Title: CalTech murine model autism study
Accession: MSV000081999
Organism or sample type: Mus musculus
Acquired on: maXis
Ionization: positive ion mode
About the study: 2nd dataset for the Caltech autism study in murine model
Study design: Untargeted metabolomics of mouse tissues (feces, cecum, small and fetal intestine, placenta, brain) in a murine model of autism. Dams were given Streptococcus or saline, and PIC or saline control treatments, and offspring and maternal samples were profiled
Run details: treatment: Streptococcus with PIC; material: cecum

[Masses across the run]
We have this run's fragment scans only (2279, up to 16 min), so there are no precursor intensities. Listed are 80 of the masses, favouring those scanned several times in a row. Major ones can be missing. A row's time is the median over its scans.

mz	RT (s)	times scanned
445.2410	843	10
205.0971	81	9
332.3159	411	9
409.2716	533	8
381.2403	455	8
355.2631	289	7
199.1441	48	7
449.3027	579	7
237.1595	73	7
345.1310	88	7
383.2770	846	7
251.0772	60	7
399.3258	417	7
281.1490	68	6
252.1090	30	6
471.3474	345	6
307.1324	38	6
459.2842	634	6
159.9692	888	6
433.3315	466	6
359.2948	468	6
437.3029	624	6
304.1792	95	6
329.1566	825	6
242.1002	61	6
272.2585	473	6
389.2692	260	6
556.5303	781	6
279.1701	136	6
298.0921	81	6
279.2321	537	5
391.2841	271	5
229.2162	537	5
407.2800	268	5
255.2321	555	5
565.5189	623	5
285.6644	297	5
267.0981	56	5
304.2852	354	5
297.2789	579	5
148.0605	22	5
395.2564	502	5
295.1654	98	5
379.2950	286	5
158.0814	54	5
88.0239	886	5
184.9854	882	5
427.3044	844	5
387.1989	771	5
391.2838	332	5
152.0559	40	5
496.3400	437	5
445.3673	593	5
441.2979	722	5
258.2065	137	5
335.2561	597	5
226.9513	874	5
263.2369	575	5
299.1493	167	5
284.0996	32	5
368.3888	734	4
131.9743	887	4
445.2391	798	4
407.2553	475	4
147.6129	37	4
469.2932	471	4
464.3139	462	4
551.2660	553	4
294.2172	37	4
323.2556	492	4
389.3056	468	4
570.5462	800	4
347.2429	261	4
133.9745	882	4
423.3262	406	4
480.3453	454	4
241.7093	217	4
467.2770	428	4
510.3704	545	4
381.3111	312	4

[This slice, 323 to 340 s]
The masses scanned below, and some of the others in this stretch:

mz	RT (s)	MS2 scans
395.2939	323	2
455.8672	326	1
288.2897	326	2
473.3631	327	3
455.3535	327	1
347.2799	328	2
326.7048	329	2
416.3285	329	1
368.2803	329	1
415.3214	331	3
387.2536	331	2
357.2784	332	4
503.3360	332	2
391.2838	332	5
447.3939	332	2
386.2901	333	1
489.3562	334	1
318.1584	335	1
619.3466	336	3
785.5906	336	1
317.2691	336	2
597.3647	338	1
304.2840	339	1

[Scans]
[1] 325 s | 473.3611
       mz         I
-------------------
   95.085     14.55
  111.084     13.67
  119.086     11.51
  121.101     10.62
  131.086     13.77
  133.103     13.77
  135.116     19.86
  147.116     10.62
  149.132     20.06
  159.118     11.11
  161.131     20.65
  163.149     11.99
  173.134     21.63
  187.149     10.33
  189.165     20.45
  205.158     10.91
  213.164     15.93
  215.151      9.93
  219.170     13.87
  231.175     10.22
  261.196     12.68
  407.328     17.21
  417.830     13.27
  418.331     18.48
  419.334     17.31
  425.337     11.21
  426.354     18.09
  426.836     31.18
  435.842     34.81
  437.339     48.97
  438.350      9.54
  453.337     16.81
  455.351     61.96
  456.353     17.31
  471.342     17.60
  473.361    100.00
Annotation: Ion formula C30H49O4+; adduct and structure open. (p = 0.98).
Peak assignments:
  95.085 = C7H11+
  119.086 = C9H11+
  121.101 = C9H13+
  131.086 = C10H11+
  135.116 = C10H15+
  147.116 = C11H15+
  149.132 = C11H17+
  159.118 = C12H15+
  163.149 = C12H19+
  173.134 = C13H17+
  187.149 = C14H19+
  189.165 = C14H21+
  205.158 = C14H21O+
  213.164 = C16H21+
  231.175 = C16H23O+
  407.328 = C29H43O+
  437.339 = C30H45O2+ (loss of 2 H2O)
  455.351 = C30H47O3+ (loss of H2O)
  473.361 = C30H49O4+ precursor

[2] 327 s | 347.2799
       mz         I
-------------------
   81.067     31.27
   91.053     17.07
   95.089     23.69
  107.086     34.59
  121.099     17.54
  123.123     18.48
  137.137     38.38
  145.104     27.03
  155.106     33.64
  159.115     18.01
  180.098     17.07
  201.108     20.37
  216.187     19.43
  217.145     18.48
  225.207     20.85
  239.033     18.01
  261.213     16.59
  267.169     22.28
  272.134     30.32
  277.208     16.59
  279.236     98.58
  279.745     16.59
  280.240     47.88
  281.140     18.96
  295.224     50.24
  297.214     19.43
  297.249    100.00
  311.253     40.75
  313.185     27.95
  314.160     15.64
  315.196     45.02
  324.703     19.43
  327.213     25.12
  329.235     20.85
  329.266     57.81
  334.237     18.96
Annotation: Ion formula C19H39O5+; adduct and structure open. A better scan would help confirm this. Some main peaks are unassigned, so the spectrum may be mixed.

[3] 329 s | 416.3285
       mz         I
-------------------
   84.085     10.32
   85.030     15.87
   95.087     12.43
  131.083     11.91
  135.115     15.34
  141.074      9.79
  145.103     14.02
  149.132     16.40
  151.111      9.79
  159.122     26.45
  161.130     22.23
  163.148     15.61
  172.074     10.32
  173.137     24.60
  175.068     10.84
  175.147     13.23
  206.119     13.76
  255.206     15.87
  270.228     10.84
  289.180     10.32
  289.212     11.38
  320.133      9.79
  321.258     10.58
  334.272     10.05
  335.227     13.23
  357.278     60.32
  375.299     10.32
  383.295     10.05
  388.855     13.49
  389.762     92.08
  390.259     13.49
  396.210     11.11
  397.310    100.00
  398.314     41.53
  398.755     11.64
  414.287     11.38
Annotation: Fragments with one fitting formula: 163.148 C12H19+, 149.132 C11H17+, 95.087 C7H11+. Formula: undetermined. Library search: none.

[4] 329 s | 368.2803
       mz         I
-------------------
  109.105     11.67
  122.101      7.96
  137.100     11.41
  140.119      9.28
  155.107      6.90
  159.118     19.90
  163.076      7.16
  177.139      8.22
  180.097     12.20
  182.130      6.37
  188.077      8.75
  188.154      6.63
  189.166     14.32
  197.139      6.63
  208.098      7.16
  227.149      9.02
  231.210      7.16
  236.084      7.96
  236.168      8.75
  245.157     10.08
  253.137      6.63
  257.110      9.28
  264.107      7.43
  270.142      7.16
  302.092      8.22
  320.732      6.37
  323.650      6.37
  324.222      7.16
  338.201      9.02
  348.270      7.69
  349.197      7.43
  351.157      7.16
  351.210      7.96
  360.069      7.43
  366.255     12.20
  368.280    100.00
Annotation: Tentative composition C21H38NO4+.

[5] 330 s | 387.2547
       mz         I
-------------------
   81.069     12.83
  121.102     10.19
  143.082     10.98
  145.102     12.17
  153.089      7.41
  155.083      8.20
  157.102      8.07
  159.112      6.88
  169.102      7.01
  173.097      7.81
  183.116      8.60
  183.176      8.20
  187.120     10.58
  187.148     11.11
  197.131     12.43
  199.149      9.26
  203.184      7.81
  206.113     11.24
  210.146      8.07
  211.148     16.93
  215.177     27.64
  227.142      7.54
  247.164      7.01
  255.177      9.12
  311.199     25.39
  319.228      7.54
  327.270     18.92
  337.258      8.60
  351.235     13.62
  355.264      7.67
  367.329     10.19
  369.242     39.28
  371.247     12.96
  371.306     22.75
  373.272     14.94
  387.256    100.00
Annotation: Tentative composition C24H35O4+.

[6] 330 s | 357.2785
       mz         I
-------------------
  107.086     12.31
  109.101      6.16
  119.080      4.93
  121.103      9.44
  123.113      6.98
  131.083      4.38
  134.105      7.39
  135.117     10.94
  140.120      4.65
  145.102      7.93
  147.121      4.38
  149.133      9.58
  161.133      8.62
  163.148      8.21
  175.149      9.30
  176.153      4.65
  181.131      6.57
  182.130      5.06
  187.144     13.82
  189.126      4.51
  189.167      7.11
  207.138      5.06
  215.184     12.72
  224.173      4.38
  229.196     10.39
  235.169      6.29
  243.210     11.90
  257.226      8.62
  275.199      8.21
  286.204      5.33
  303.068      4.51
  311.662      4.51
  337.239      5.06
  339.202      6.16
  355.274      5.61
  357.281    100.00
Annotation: Ion formula C24H37O2+; adduct and structure open. (p = 0.96).
Peak assignments:
  107.086 = C8H11+
  109.101 = C8H13+
  135.117 = C10H15+
  145.102 = C11H13+
  149.133 = C11H17+
  161.133 = C12H17+ (loss of C12H20O2)
  163.148 = C12H19+ (loss of C12H18O2)
  175.149 = C13H19+ (loss of C11H18O2)
  189.126 = C13H17O+ (loss of C11H20O)
  207.138 = C13H19O2+ (loss of C11H18)
  229.196 = C17H25+ (loss of C7H12O2)
  235.169 = C15H23O2+ (loss of C9H14)
  243.210 = C18H27+ (loss of C6H10O2)
  257.226 = C19H29+ (loss of C5H8O2)
  275.199 = C18H27O2+ (loss of C6H10)

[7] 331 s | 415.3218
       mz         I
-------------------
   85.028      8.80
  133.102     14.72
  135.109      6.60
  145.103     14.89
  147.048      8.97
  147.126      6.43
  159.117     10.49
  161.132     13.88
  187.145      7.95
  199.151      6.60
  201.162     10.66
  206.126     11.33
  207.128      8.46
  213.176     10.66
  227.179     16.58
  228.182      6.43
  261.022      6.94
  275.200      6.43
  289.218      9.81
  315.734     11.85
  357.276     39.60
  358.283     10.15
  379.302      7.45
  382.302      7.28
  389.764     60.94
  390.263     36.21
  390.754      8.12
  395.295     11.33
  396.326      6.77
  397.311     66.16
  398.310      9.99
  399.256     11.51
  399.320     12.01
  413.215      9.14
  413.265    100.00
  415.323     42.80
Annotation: Tentative composition C27H43O3+. Some main peaks are unassigned, so the spectrum may be mixed.

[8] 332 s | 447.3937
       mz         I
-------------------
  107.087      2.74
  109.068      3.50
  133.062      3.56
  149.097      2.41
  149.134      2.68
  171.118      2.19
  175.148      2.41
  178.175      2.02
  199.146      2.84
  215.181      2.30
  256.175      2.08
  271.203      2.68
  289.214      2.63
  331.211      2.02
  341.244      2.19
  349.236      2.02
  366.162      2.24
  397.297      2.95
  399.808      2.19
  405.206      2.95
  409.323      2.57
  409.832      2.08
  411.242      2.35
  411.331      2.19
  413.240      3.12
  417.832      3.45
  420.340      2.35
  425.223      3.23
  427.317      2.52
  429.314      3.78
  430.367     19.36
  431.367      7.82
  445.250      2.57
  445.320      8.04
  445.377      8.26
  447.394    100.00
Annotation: Tentative composition C28H51N2O2+.

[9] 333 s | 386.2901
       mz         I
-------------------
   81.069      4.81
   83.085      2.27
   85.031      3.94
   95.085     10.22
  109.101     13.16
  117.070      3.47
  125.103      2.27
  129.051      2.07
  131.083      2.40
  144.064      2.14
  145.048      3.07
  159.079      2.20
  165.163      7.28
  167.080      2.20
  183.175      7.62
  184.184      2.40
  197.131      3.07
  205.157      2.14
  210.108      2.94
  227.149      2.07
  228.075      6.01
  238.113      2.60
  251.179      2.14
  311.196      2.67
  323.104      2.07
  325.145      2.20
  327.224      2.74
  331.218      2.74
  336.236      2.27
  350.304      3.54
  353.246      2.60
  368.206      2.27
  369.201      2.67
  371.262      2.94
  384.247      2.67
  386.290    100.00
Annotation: Tentative composition C21H40NO5+.

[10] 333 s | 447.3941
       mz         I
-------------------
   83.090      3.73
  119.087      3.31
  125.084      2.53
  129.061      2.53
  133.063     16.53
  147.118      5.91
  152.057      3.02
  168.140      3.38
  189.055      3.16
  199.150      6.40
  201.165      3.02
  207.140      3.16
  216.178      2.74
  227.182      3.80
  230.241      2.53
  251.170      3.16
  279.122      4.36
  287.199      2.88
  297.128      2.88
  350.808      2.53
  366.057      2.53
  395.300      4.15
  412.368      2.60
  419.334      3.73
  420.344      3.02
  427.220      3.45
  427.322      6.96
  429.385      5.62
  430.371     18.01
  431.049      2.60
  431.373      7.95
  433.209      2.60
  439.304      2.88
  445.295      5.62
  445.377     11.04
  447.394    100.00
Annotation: Tentative composition C28H51N2O2+.

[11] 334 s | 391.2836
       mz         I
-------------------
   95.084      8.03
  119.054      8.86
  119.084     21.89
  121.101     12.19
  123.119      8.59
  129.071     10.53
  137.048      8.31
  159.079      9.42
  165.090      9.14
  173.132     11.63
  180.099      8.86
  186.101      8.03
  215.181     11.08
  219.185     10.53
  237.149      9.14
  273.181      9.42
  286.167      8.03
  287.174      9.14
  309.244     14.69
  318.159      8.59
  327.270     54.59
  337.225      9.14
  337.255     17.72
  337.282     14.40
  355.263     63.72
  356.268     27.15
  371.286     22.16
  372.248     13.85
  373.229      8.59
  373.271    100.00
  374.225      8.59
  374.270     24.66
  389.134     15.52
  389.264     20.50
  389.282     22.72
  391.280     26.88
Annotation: Ion formula C24H39O4+; adduct and structure open. (p = 1.00).
Peak assignments:
  121.101 = C9H13+
  129.071 = C10H9+
  165.090 = C10H13O2+
  173.132 = C13H17+
  215.181 = C16H23+ (loss of C8H16O4)
  237.149 = C14H21O3+ (loss of C10H18O)
  309.244 = C19H33O3+ (loss of C5H6O)
  327.270 = C23H35O+ (loss of CH2O2 + H2O)
  355.263 = C24H35O2+ (loss of 2 H2O)
  373.271 = C24H37O3+ (loss of H2O)
  391.280 = C24H39O4+ precursor

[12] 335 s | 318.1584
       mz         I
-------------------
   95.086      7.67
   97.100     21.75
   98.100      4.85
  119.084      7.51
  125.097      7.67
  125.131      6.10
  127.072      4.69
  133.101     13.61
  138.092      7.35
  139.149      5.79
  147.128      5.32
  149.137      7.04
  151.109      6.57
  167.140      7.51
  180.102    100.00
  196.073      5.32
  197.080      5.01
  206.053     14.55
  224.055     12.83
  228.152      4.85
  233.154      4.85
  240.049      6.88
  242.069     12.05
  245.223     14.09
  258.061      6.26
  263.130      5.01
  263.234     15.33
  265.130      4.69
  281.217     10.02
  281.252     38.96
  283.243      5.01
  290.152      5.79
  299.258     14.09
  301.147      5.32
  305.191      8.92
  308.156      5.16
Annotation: Fragments with one fitting formula: 139.149 C10H19+, 138.092 C8H12NO+, 133.101 C10H13+, 125.097 C8H13O+, 95.086 C7H11+. Formula: undetermined. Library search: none.

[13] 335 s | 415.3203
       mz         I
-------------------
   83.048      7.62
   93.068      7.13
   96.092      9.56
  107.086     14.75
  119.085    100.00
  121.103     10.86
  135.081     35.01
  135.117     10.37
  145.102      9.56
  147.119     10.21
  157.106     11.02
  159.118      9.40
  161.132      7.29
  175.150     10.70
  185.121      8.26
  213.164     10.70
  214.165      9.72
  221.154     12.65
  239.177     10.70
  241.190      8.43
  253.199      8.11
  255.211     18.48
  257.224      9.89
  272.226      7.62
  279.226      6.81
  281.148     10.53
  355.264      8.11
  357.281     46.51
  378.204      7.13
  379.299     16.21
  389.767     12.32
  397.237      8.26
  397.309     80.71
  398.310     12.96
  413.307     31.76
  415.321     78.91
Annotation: Ion formula C27H43O3+; adduct and structure open. (p = 0.99).
Peak assignments:
  83.048 = C5H7O+
  107.086 = C8H11+
  119.085 = C9H11+
  135.081 = C9H11O+
  135.117 = C10H15+
  145.102 = C11H13+
  159.118 = C12H15+
  161.132 = C12H17+
  213.164 = C16H21+
  221.154 = C14H21O2+ (loss of C13H22O)
  255.211 = C19H27+ (loss of C8H16O3)
  355.264 = C24H35O2+ (loss of C3H8O)
  357.281 = C24H37O2+ (loss of C3H6O)
  379.299 = C27H39O+ (loss of 2 H2O)
  397.309 = C27H41O2+ (loss of H2O)
  415.321 = C27H43O3+ precursor

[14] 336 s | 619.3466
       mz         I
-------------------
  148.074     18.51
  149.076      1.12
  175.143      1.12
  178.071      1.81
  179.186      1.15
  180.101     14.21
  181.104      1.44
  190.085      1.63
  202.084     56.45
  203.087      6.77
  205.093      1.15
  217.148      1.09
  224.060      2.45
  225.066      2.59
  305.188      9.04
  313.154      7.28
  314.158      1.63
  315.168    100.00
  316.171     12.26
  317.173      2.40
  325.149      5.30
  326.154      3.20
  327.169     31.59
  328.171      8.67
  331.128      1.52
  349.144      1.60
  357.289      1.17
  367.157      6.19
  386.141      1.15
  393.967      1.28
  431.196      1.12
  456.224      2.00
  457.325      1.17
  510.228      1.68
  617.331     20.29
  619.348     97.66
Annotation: [M+Na]+ of C33H48N4O6; best candidate, uncertain: Stercobilinogen, CCC1C(=O)NC(Cc2[nH]c(Cc3[nH]c(CC4NC(=O)C(C)C4CC)c(C)c3CCC(=O)O)c(CCC(=O)O)c2C)C1C. (p = 0.68).
Candidates for C33H48N4O6 [M+Na]+, with the chance of each:
  68% Stercobilinogen, CCC1C(=O)NC(Cc2[nH]c(Cc3[nH]c(CC4NC(=O)C(C)C4CC)c(C)c3CCC(=O)O)c(CCC(=O)O)c2C)C1C
  32% none of these
Peak assignments:
  148.074 = C7H11NNaO+
  180.101 = C10H14NO2+
  619.348 = C33H48N4NaO6+ precursor

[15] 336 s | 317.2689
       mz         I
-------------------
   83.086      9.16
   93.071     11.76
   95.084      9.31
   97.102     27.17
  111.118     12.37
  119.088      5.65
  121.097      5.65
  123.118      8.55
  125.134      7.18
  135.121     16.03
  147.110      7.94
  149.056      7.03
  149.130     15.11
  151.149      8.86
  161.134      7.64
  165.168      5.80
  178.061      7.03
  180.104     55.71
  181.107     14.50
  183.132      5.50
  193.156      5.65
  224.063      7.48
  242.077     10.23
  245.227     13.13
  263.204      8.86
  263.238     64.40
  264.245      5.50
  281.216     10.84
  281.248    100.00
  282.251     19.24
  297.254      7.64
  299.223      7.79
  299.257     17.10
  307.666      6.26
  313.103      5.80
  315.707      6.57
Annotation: C18H37O4+; most likely C18H36O4 as [M+H]+. No structure assigned. (p = 0.91). Likely class: Fatty Acyls.
Candidates for C18H36O4 [M+H]+, with the chance of each:
  7% 9,10-Dihydroxystearic acid, CCCCCCCCC(O)C(O)CCCCCCCC(=O)O
  4% 10,18-dihydroxyoctadecanoic acid, O=C(O)CCCCCCCCC(O)CCCCCCCCO
  4% 9,12-dihydroxy stearic acid, CCCCCCC(O)CCC(O)CCCCCCCC(=O)O
  4% 8,11-dihydroxyoctadecanoic acid, CCCCCCCC(O)CCC(O)CCCCCCC(=O)O
  3% 15,16-Dihydroxyoctadecanoic acid, CCC(O)C(O)CCCCCCCCCCCCCC(=O)O
  78% none of these
Peak assignments:
  83.086 = C6H11+
  97.102 = C7H13+
  111.118 = C8H15+
  123.118 = C9H15+
  151.149 = C11H19+
  245.227 = C18H29+
  263.238 = C18H31O+ (loss of 3 H2O)
  281.248 = C18H33O2+ (loss of 2 H2O)
  299.257 = C18H35O3+ (loss of H2O)

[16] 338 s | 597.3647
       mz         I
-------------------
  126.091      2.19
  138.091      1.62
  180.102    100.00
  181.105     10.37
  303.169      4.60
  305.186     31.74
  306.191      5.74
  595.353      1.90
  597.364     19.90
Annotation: Appears at about the same time as scan 14, and the two masses fit one molecule, C33H48N4O6, as [M+Na]+ there and [M+H]+ here. Likely Stercobilinogen, CCC1C(=O)NC(Cc2[nH]c(Cc3[nH]c(CC4NC(=O)C(C)C4CC)c(C)c3CCC(=O)O)c(CCC(=O)O)c2C)C1C (C33H48N4O6, [M+H]+). (p = 0.72).
Candidates for C33H48N4O6 [M+H]+, with the chance of each:
  72% Stercobilinogen, CCC1C(=O)NC(Cc2[nH]c(Cc3[nH]c(CC4NC(=O)C(C)C4CC)c(C)c3CCC(=O)O)c(CCC(=O)O)c2C)C1C
  28% none of these
Peak assignments:
  180.102 = C10H14NO2+
  303.169 = C17H23N2O3+
  305.186 = C17H25N2O3+
  597.364 = C33H49N4O6+ precursor

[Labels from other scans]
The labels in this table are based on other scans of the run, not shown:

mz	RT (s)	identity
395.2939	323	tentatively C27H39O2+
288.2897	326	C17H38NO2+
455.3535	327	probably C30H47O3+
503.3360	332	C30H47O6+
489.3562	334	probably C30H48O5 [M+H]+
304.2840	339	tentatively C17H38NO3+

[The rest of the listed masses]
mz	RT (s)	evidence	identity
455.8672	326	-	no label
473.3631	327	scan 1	C30H49O4+
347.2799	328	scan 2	probably C19H39O5+ (the spectrum may be mixed)
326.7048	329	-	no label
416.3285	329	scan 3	no label
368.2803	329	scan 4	tentatively C21H38NO4+
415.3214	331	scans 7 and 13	tentatively C27H43O3+ (the spectrum may be mixed)
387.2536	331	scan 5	tentatively C24H35O4+
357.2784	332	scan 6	C24H37O2+
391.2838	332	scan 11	C24H39O4+
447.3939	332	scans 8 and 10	tentatively C28H51N2O2+
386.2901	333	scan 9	tentatively C21H40NO5+
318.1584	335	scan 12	no label
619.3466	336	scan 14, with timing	probably [M+Na]+ of the molecule that gives 597.3647 (likely Stercobilinogen)
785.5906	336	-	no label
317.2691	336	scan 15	probably C18H36O4 [M+H]+
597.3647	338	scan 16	likely Stercobilinogen, C33H48N4O6 [M+H]+

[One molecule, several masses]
- At 338 s, 2 masses probably come from one molecule, likely Stercobilinogen (C33H48N4O6): 597.3647 [M+H]+ and 619.3466 [M+Na]+.